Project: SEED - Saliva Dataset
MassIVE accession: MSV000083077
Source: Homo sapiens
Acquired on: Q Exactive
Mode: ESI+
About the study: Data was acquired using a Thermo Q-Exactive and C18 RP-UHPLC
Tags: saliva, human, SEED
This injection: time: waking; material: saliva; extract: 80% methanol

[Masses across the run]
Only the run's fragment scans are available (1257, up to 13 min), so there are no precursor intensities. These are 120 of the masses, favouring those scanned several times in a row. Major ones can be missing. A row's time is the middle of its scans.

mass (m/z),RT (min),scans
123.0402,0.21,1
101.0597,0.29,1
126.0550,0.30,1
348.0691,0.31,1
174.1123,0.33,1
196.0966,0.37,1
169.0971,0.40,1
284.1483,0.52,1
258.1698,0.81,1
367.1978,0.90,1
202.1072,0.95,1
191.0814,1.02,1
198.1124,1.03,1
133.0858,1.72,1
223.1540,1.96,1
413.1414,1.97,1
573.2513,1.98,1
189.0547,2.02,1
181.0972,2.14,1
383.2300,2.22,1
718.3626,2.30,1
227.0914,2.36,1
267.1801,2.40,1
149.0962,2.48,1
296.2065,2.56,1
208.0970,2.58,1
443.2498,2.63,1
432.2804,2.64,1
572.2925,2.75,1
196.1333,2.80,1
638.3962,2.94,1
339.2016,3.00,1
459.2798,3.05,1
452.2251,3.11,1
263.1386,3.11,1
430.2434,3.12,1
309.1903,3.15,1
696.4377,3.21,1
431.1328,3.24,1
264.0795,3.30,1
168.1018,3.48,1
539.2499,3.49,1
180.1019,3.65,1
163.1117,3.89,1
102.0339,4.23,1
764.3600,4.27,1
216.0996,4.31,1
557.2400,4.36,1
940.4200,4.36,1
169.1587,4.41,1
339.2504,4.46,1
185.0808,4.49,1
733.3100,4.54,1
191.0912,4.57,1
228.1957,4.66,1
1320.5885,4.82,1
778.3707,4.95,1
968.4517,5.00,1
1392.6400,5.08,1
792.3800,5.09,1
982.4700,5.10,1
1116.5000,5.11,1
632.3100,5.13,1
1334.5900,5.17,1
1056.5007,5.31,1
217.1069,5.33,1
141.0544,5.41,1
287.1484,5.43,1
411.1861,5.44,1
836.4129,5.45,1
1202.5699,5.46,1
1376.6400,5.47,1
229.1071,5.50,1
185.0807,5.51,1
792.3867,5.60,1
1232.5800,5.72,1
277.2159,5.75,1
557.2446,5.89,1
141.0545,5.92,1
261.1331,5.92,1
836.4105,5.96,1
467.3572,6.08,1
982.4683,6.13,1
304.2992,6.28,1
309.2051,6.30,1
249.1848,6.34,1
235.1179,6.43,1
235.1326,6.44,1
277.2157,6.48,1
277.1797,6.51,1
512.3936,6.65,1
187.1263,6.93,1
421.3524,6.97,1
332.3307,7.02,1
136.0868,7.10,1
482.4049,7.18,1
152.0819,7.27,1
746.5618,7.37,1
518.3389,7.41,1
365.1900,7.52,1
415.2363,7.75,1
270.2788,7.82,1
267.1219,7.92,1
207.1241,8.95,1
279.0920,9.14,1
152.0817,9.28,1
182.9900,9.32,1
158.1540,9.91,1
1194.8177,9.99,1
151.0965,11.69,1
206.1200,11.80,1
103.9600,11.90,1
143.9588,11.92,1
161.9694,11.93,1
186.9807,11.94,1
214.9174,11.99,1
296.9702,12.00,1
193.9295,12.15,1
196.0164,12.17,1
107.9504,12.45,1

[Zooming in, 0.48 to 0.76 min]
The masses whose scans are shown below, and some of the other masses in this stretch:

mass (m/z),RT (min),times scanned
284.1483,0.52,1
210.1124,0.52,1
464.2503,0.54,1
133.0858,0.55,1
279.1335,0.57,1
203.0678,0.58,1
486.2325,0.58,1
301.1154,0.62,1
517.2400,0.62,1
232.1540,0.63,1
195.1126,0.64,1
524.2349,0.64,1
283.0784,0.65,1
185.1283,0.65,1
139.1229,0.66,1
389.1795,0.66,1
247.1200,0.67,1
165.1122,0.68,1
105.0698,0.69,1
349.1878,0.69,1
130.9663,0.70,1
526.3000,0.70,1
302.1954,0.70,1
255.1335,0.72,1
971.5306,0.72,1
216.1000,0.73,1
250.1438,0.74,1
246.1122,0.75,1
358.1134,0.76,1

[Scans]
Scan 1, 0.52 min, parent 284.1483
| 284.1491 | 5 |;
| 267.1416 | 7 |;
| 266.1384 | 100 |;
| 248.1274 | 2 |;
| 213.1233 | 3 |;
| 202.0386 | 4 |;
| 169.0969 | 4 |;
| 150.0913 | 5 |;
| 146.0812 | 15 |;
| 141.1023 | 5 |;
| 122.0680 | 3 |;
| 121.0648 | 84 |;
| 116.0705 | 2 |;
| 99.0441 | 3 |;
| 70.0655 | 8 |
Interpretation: C14H22NO5+; most likely C14H21NO5 as [M+H]+. No structure assigned. (p = 0.89).
Annotated peaks: m/z 284.1491 C14H22NO5+ precursor | m/z 266.1384 C14H20NO4+ (loss of H2O) | m/z 150.0913 C9H12NO+ | m/z 146.0812 C6H12NO3+ | m/z 121.0648 C8H9O+ | m/z 70.0655 C4H8N+

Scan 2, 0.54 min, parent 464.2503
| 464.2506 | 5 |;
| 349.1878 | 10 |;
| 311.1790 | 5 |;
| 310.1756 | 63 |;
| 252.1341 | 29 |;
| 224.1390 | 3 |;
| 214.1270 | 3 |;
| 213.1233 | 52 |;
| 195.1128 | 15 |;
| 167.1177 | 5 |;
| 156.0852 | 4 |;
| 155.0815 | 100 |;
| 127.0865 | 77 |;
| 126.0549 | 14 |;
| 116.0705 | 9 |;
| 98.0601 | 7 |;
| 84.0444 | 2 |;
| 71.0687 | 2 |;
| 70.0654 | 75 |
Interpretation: [M+H]+ of C22H33N5O6; probably NCC(=O)N1CCCC1C(=O)N1CCCC1C(=O)N1CCCC1C(=O)N1CCCC1C(=O)O or a near isomer. (p = 0.75). Class: Polypeptides.
Annotated peaks: m/z 464.2506 C22H34N5O6+ precursor | m/z 349.1878 C17H25N4O4+ | m/z 310.1756 C15H24N3O4+ | m/z 252.1341 C12H18N3O3+ | m/z 213.1233 C10H17N2O3+ | m/z 195.1128 C10H15N2O2+ | m/z 167.1177 C9H15N2O+ | m/z 155.0815 C7H11N2O2+ | m/z 127.0865 C6H11N2O+ | m/z 126.0549 C6H8NO2+ | m/z 116.0705 C5H10NO2+ | m/z 98.0601 C5H8NO+ | m/z 70.0654 C4H8N+

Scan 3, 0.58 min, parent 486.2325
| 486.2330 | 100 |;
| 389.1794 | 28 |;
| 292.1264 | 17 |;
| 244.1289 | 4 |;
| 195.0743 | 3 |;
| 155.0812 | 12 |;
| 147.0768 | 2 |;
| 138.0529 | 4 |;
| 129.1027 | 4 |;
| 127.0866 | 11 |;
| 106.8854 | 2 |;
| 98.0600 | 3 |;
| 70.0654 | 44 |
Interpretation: Appears at about the same time as scan 2, and the two masses fit one molecule, C22H33N5O6, as [M+H]+ there and [M+Na]+ here. The ion is then C22H33N5NaO6+.
Possible structures for C22H33N5O6 [M+Na]+ (probability): NCC(=O)N1CCCC1C(=O)N1CCCC1C(=O)N1CCCC1C(=O)N1CCCC1C(=O)O, p=0.43 | not listed, p=0.57
Annotated peaks: m/z 486.2330 C22H33N5NaO6+ precursor | m/z 389.1794 C17H26N4NaO5+ (loss of C5H7NO) | m/z 244.1289 C10H18N3O4+ | m/z 195.0743 C7H12N2NaO3+ | m/z 155.0812 C7H11N2O2+ | m/z 147.0768 C5H11N2O3+ | m/z 138.0529 C5H9NNaO2+ | m/z 129.1027 C6H13N2O+ | m/z 127.0866 C6H11N2O+ | m/z 98.0600 C5H8NO+ | m/z 70.0654 C4H8N+

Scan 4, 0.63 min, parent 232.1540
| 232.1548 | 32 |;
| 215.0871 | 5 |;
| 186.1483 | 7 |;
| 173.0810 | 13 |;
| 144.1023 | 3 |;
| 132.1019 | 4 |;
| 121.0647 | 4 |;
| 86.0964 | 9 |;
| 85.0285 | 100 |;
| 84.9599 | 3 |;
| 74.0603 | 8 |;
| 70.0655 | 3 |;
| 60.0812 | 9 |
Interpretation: [M+H]+ of CAR 4:0, C11H21NO4 (rule-based lipid annotation).
Annotated peaks: m/z 232.1548 C11H22NO4+ precursor | m/z 186.1483 C10H20NO2+ (loss of CH2O2) | m/z 173.0810 C8H13O4+ (loss of C3H9N) | m/z 86.0964 C5H12N+ | m/z 85.0285 C4H5O2+ | m/z 74.0603 C3H8NO+ | m/z 60.0812 C3H10N+

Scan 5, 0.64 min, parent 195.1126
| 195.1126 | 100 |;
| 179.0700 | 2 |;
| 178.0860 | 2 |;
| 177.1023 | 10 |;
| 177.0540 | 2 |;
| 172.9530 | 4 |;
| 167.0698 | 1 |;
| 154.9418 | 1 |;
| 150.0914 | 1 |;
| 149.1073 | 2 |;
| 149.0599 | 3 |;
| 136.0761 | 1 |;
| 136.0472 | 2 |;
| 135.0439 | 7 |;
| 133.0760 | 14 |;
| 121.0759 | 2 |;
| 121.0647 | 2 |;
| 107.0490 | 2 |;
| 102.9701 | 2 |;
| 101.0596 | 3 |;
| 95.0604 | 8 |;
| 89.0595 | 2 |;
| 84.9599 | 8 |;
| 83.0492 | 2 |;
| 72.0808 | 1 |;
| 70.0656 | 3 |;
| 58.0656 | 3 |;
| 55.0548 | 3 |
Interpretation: C10H15N2O2+; most likely C10H14N2O2 as [M+H]+. No structure assigned. (p = 0.95).
Possible structures for C10H14N2O2 [M+H]+ (probability): 5-(pyridin-2-ylamino)pentanoic acid, O=C(O)CCCCNc1ccccn1, p=0.16 | not listed, p=0.84
Annotated peaks: m/z 195.1126 C10H15N2O2+ precursor | m/z 178.0860 C10H12NO2+ (loss of NH3) | m/z 177.1023 C10H13N2O+ (loss of H2O) | m/z 150.0914 C9H12NO+ (loss of CH3NO) | m/z 149.1073 C9H13N2+ (loss of CH2O2) | m/z 149.0599 C9H9O2+ (loss of CH6N2) | m/z 136.0761 C8H10NO+ (loss of C2H5NO) | m/z 135.0439 C8H7O2+ (loss of C2H8N2) | m/z 133.0760 C8H9N2+ (loss of C2H6O2) | m/z 121.0759 C7H9N2+ (loss of C3H6O2) | m/z 121.0647 C8H9O+ (loss of C2H6N2O) | m/z 107.0490 C7H7O+ (loss of C3H8N2O) | m/z 101.0596 C5H9O2+ (loss of C5H6N2) | m/z 95.0604 C5H7N2+ | m/z 83.0492 C5H7O+ | m/z 72.0808 C4H10N+ | m/z 70.0656 C4H8N+ | m/z 58.0656 C3H8N+ | m/z 55.0548 C4H7+

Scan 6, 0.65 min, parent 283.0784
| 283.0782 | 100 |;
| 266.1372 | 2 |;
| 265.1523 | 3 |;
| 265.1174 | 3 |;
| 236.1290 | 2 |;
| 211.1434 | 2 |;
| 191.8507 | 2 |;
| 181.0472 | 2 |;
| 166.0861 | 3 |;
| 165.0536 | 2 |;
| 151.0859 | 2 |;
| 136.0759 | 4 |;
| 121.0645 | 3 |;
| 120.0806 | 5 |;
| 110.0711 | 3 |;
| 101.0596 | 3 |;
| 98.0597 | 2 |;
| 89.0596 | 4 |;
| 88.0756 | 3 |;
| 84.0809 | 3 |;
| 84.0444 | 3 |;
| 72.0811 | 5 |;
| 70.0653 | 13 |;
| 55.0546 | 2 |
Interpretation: Fragments with one fitting formula: 136.0759 C8H10NO+, 121.0645 C8H9O+, 120.0806 C8H10N+, 110.0711 C5H8N3+, 101.0596 C5H9O2+, 89.0596 C4H9O2+, 88.0756 C4H10NO+, 84.0444 C4H6NO+, 72.0811 C4H10N+, 70.0653 C4H8N+, 55.0546 C4H7+. Candidate ion formulas, none certain: C9H11N6O5+, score 0.24.

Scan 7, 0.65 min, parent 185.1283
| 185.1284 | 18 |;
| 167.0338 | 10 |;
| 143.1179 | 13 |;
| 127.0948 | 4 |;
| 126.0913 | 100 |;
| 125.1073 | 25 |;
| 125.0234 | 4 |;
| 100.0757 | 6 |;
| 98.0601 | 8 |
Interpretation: Composition C9H17N2O2+; not identified further. (p = 1.00).
Annotated peaks: m/z 185.1284 C9H17N2O2+ precursor | m/z 143.1179 C7H15N2O+ (loss of C2H2O) | m/z 126.0913 C7H12NO+ (loss of C2H5NO) | m/z 125.1073 C7H13N2+ (loss of C2H4O2) | m/z 100.0757 C5H10NO+ (loss of C4H7NO) | m/z 98.0601 C5H8NO+ (loss of C4H9NO)

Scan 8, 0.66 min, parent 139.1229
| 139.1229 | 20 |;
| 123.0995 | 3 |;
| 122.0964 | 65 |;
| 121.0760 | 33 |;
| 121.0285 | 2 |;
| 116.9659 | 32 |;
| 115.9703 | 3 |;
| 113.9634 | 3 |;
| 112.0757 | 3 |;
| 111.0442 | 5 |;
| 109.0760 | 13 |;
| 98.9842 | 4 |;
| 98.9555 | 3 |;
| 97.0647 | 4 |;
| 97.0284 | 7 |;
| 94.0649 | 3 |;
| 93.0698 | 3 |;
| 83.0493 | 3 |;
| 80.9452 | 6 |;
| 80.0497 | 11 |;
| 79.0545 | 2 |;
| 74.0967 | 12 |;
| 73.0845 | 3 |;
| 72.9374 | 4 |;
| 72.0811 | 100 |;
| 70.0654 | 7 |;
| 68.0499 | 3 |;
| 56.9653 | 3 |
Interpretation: Composition C8H15N2+; not identified further. (p = 0.99).
Annotated peaks: m/z 139.1229 C8H15N2+ precursor | m/z 122.0964 C8H12N+ (loss of NH3) | m/z 109.0760 C6H9N2+ (loss of C2H6) | m/z 80.0497 C5H6N+ (loss of C3H9N) | m/z 74.0967 C4H12N+ (loss of C4H3N) | m/z 72.0811 C4H10N+ (loss of C4H5N) | m/z 70.0654 C4H8N+ (loss of C4H7N)

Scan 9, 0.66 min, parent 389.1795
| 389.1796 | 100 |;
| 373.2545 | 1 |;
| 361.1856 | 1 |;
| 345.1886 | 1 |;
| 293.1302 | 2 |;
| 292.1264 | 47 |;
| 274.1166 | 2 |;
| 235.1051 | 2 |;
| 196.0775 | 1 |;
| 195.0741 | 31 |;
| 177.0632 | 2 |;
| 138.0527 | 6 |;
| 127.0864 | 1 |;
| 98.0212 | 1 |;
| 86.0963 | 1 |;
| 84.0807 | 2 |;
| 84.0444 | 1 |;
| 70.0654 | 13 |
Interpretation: Tentatively NCC(=O)N1CCCC1C(=O)N1CCCC1C(=O)N1CCCC1C(=O)O or a related isomer (C17H26N4O5, [M+Na]+). (p = 0.53). Class: Polypeptides.
Annotated peaks: m/z 389.1796 C17H26N4NaO5+ precursor | m/z 292.1264 C12H19N3NaO4+ (loss of C5H7NO) | m/z 195.0741 C7H12N2NaO3+ | m/z 138.0527 C5H9NNaO2+ | m/z 70.0654 C4H8N+

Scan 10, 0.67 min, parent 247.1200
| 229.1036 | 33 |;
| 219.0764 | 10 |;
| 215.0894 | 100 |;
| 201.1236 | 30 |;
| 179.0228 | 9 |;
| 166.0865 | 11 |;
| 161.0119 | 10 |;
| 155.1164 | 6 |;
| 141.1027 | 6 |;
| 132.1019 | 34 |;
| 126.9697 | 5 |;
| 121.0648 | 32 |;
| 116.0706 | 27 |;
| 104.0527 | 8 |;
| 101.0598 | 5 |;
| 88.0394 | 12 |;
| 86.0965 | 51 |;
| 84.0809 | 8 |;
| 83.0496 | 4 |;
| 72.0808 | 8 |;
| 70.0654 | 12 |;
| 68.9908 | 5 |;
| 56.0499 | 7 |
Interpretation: Fragments with one fitting formula: 166.0865 C9H12NO2+, 141.1027 C7H13N2O+, 132.1019 C6H14NO2+, 116.0706 C5H10NO2+, 101.0598 C5H9O2+, 88.0394 C3H6NO2+, 86.0965 C5H12N+, 84.0809 C5H10N+, 72.0808 C4H10N+, 70.0654 C4H8N+, 56.0499 C3H6N+.

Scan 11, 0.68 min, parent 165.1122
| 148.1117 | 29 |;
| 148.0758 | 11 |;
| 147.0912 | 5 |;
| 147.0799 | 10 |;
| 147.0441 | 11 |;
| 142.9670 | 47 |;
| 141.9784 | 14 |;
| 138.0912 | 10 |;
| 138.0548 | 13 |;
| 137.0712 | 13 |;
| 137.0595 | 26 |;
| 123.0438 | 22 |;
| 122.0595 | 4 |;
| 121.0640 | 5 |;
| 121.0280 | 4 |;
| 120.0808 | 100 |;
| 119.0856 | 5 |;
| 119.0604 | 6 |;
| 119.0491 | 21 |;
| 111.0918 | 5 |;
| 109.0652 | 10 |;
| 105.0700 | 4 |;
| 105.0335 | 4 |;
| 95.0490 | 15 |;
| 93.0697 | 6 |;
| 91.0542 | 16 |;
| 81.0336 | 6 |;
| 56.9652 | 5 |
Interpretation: Fragments with one fitting formula: 120.0808 C8H10N+, 119.0604 C7H7N2+, 111.0918 C6H11N2+.

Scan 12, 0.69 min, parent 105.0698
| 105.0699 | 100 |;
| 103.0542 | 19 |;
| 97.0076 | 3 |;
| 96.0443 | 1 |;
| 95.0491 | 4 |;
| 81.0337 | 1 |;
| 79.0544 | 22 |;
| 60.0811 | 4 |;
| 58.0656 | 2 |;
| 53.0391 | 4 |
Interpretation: Composition C8H9+; not identified further.

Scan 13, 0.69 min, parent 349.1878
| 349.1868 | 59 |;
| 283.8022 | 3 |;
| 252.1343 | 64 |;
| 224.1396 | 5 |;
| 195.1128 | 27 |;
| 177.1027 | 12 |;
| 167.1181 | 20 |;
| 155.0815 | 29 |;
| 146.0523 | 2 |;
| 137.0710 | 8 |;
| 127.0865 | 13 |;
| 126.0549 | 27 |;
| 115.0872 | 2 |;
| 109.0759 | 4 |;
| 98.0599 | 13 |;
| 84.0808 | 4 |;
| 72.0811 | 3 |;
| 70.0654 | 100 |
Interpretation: C17H25N4O4+; most likely C17H24N4O4 as [M+H]+. No structure assigned. (p = 0.95).
Possible structures (probability): O=C1NCC(=O)N2CCCC2C(=O)N2CCCC2C(=O)N2CCCC12 as [M+H]+ (in silico), p=0.14 | O=C(O)C1CCCN1C(=O)CNC(=O)C1CCCN1C(=O)C1CCCN1 as [M+H-H2O]+ (in silico), p=0.04 | not listed, p=0.82
Annotated peaks: m/z 349.1868 C17H25N4O4+ precursor | m/z 252.1343 C12H18N3O3+ (loss of C5H7NO) | m/z 224.1396 C11H18N3O2+ | m/z 195.1128 C10H15N2O2+ | m/z 177.1027 C10H13N2O+ | m/z 167.1181 C9H15N2O+ | m/z 155.0815 C7H11N2O2+ | m/z 137.0710 C7H9N2O+ | m/z 127.0865 C6H11N2O+ | m/z 126.0549 C6H8NO2+ | m/z 98.0599 C5H8NO+ | m/z 70.0654 C4H8N+

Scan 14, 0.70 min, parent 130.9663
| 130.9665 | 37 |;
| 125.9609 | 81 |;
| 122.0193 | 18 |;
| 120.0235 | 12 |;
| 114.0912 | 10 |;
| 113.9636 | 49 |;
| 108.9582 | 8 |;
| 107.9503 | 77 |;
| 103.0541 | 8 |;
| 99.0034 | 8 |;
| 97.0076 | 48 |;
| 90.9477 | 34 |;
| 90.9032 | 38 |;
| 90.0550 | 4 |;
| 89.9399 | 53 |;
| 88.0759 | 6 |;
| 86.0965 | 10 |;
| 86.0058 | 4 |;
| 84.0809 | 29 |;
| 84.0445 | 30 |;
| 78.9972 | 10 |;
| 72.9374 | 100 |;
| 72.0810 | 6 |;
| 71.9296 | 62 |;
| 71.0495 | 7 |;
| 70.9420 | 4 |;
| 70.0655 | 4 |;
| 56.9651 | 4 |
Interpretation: Probably not a sample metabolite as such: iron adduct ion, FeC2H5NO2+. (p = 0.97)

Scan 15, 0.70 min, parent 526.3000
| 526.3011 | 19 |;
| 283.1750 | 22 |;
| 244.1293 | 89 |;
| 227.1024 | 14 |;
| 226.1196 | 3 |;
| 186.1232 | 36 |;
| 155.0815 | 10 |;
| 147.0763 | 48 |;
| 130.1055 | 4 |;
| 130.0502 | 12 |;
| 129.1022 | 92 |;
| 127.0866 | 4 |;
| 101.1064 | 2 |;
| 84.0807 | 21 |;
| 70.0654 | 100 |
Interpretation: Composition C23H40N7O7+; not identified further. (p = 1.00).
Annotated peaks: m/z 526.3011 C23H40N7O7+ precursor | m/z 283.1750 C12H27O7+ | m/z 244.1293 C10H18N3O4+ | m/z 227.1024 C10H15N2O4+ | m/z 186.1232 C8H16N3O2+ | m/z 155.0815 C7H11N2O2+ | m/z 147.0763 C5H11N2O3+ | m/z 130.0502 C5H8NO3+ | m/z 129.1022 C6H13N2O+ | m/z 127.0866 C6H11N2O+ | m/z 84.0807 C5H10N+ | m/z 70.0654 C4H8N+

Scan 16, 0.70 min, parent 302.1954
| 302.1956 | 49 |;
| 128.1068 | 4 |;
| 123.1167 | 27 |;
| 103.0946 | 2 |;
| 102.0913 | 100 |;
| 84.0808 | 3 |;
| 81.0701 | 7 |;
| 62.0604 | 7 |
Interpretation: [M+H]+ of C15H27NO5; best candidate, uncertain: CC1(C)CC(OC(=O)CCC(=O)O)CC(C)(C)N1CCO. (p = 0.66).
Possible structures for C15H27NO5 [M+H]+ (probability): CC1(C)CC(OC(=O)CCC(=O)O)CC(C)(C)N1CCO, p=0.66 | CC1(C)CC(O)CC(C)(C)N1CCOC(=O)CCC(=O)O, p=0.05 | CCON1C(C)(C)CC(OC(=O)CCC(=O)O)CC1(C)C, p=0.04 | CC(O)N1C(C)(C)CC(OC(=O)CCC(=O)O)CC1(C)C, p=0.03 | not listed, p=0.22
Annotated peaks: m/z 302.1956 C15H28NO5+ precursor | m/z 123.1167 C9H15+ | m/z 102.0913 C5H12NO+ | m/z 81.0701 C6H9+ | m/z 62.0604 C2H8NO+

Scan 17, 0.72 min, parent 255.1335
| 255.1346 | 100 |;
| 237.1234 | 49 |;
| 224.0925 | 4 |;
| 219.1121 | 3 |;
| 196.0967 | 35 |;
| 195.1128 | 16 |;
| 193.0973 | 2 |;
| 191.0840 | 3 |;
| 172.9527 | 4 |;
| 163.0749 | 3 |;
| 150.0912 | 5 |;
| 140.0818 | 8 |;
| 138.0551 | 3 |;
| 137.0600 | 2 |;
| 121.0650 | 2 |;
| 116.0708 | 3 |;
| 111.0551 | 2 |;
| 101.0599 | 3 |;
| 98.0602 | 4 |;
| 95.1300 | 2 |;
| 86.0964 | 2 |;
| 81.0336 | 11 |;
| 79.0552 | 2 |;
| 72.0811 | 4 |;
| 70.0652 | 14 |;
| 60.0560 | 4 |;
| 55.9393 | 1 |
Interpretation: Composition C12H19N2O4+; not identified further. (p = 0.94).
Annotated peaks: m/z 255.1346 C12H19N2O4+ precursor | m/z 237.1234 C12H17N2O3+ (loss of H2O) | m/z 224.0925 C11H14NO4+ (loss of CH5N) | m/z 219.1121 C12H15N2O2+ (loss of 2 H2O) | m/z 196.0967 C10H14NO3+ (loss of C2H5NO) | m/z 195.1128 C10H15N2O2+ (loss of C2H4O2) | m/z 193.0973 C10H13N2O2+ (loss of C2H6O2) | m/z 163.0749 C10H11O2+ (loss of C2H8N2O2) | m/z 150.0912 C9H12NO+ | m/z 138.0551 C7H8NO2+ | m/z 137.0600 C8H9O2+ | m/z 121.0650 C8H9O+ | m/z 116.0708 C5H10NO2+ | m/z 111.0551 C5H7N2O+ | m/z 101.0599 C5H9O2+ | m/z 98.0602 C5H8NO+ | m/z 86.0964 C5H12N+ | m/z 81.0336 C5H5O+ | m/z 72.0811 C4H10N+ | m/z 70.0652 C4H8N+

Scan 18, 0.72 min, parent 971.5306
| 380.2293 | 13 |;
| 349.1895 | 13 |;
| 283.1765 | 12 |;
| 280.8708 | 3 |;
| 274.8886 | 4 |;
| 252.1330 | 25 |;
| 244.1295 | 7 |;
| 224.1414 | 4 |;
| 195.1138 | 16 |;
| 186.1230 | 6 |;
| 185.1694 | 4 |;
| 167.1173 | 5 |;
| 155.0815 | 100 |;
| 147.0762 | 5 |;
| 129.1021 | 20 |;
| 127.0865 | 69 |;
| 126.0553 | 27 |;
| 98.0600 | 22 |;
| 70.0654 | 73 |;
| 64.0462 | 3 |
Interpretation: Best ion formula, uncertain: C45H71N12O12+. (p = 0.70). Class: Polypeptides.
Possible structures for C45H70N12O12 [M+H]+ (probability): NCCCCC(NC(=O)CNC(=O)C1CCCN1C(=O)C1CCCN1C(=O)C1CCCN1C(=O)C1CCCN1C(=O)C1CCCN1C(=O)CN)C(=O)N1CCCC1C(=O)NC(CCC(N)=O)C(=O)O (in silico), p=0.11 | not listed, p=0.89
Annotated peaks: m/z 283.1765 C13H23N4O3+ | m/z 252.1330 C10H16N6O2+• | m/z 244.1295 C10H18N3O4+ | m/z 195.1138 C10H15N2O2+ | m/z 186.1230 C8H16N3O2+ | m/z 167.1173 C9H15N2O+ | m/z 155.0815 C7H11N2O2+ | m/z 147.0762 C5H11N2O3+ | m/z 129.1021 C6H13N2O+ | m/z 127.0865 C6H11N2O+ | m/z 126.0553 C6H8NO2+ | m/z 98.0600 C5H8NO+ | m/z 70.0654 C4H8N+

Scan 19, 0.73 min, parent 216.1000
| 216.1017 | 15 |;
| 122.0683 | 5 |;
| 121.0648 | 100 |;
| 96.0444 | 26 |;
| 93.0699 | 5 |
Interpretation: C13H14NO2+; most likely C13H13NO2 as [M+H]+. No structure assigned. (p = 0.85).
Annotated peaks: m/z 216.1017 C13H14NO2+ precursor | m/z 121.0648 C8H9O+ (loss of C5H5NO) | m/z 96.0444 C5H6NO+ | m/z 93.0699 C7H9+

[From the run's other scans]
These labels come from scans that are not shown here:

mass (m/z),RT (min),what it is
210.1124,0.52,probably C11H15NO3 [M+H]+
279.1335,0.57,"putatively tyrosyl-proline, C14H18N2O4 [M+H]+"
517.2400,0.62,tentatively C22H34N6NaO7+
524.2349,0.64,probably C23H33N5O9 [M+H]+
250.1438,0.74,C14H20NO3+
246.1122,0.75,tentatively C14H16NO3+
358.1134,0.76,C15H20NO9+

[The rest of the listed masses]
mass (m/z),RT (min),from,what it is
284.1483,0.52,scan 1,probably C14H21NO5 [M+H]+
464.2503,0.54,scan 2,"likely NCC(=O)N1CCCC1C(=O)N1CCCC1C(=O)N1CCCC1C(=O)N1CCCC1C(=O)O or an isomer, C22H33N5O6 [M+H]+"
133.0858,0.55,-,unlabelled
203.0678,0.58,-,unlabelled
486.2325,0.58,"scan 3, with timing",probably [M+Na]+ of the molecule that gives 464.2503 (C22H33N5O6)
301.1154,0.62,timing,probably [M+Na]+ of the molecule that gives 279.1335 (putatively tyrosyl-proline)
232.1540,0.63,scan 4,"CAR 4:0, C11H21NO4 [M+H]+"
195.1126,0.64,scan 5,probably C10H14N2O2 [M+H]+
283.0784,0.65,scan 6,unlabelled
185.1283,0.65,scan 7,C9H17N2O2+
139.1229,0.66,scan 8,C8H15N2+
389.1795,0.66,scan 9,"tentatively NCC(=O)N1CCCC1C(=O)N1CCCC1C(=O)N1CCCC1C(=O)O or an isomer, C17H26N4O5 [M+Na]+"
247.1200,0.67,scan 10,unlabelled
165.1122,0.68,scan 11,unlabelled
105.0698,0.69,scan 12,probably C8H9+
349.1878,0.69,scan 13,probably C17H24N4O4 [M+H]+
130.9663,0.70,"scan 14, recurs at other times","probably an iron adduct ion (perhaps background, or a peak's tail)"
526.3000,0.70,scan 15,C23H40N7O7+
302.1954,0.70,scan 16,"tentatively CC1(C)CC(OC(=O)CCC(=O)O)CC(C)(C)N1CCO, C15H27NO5 [M+H]+, usually a lab contaminant"
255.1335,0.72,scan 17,C12H19N2O4+
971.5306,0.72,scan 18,tentatively C45H71N12O12+
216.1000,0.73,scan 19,probably C13H13NO2 [M+H]+

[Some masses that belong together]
- At 0.54 min, 2 masses probably come from one molecule, likely NCC(=O)N1CCCC1C(=O)N1CCCC1C(=O)N1CCCC1C(=O)N1CCCC1C(=O)O or an isomer (C22H33N5O6): 464.2503 [M+H]+ and 486.2325 [M+Na]+.
- At 0.57 min, 2 masses probably come from one molecule, putatively tyrosyl-proline (C14H18N2O4): 279.1335 [M+H]+ and 301.1154 [M+Na]+.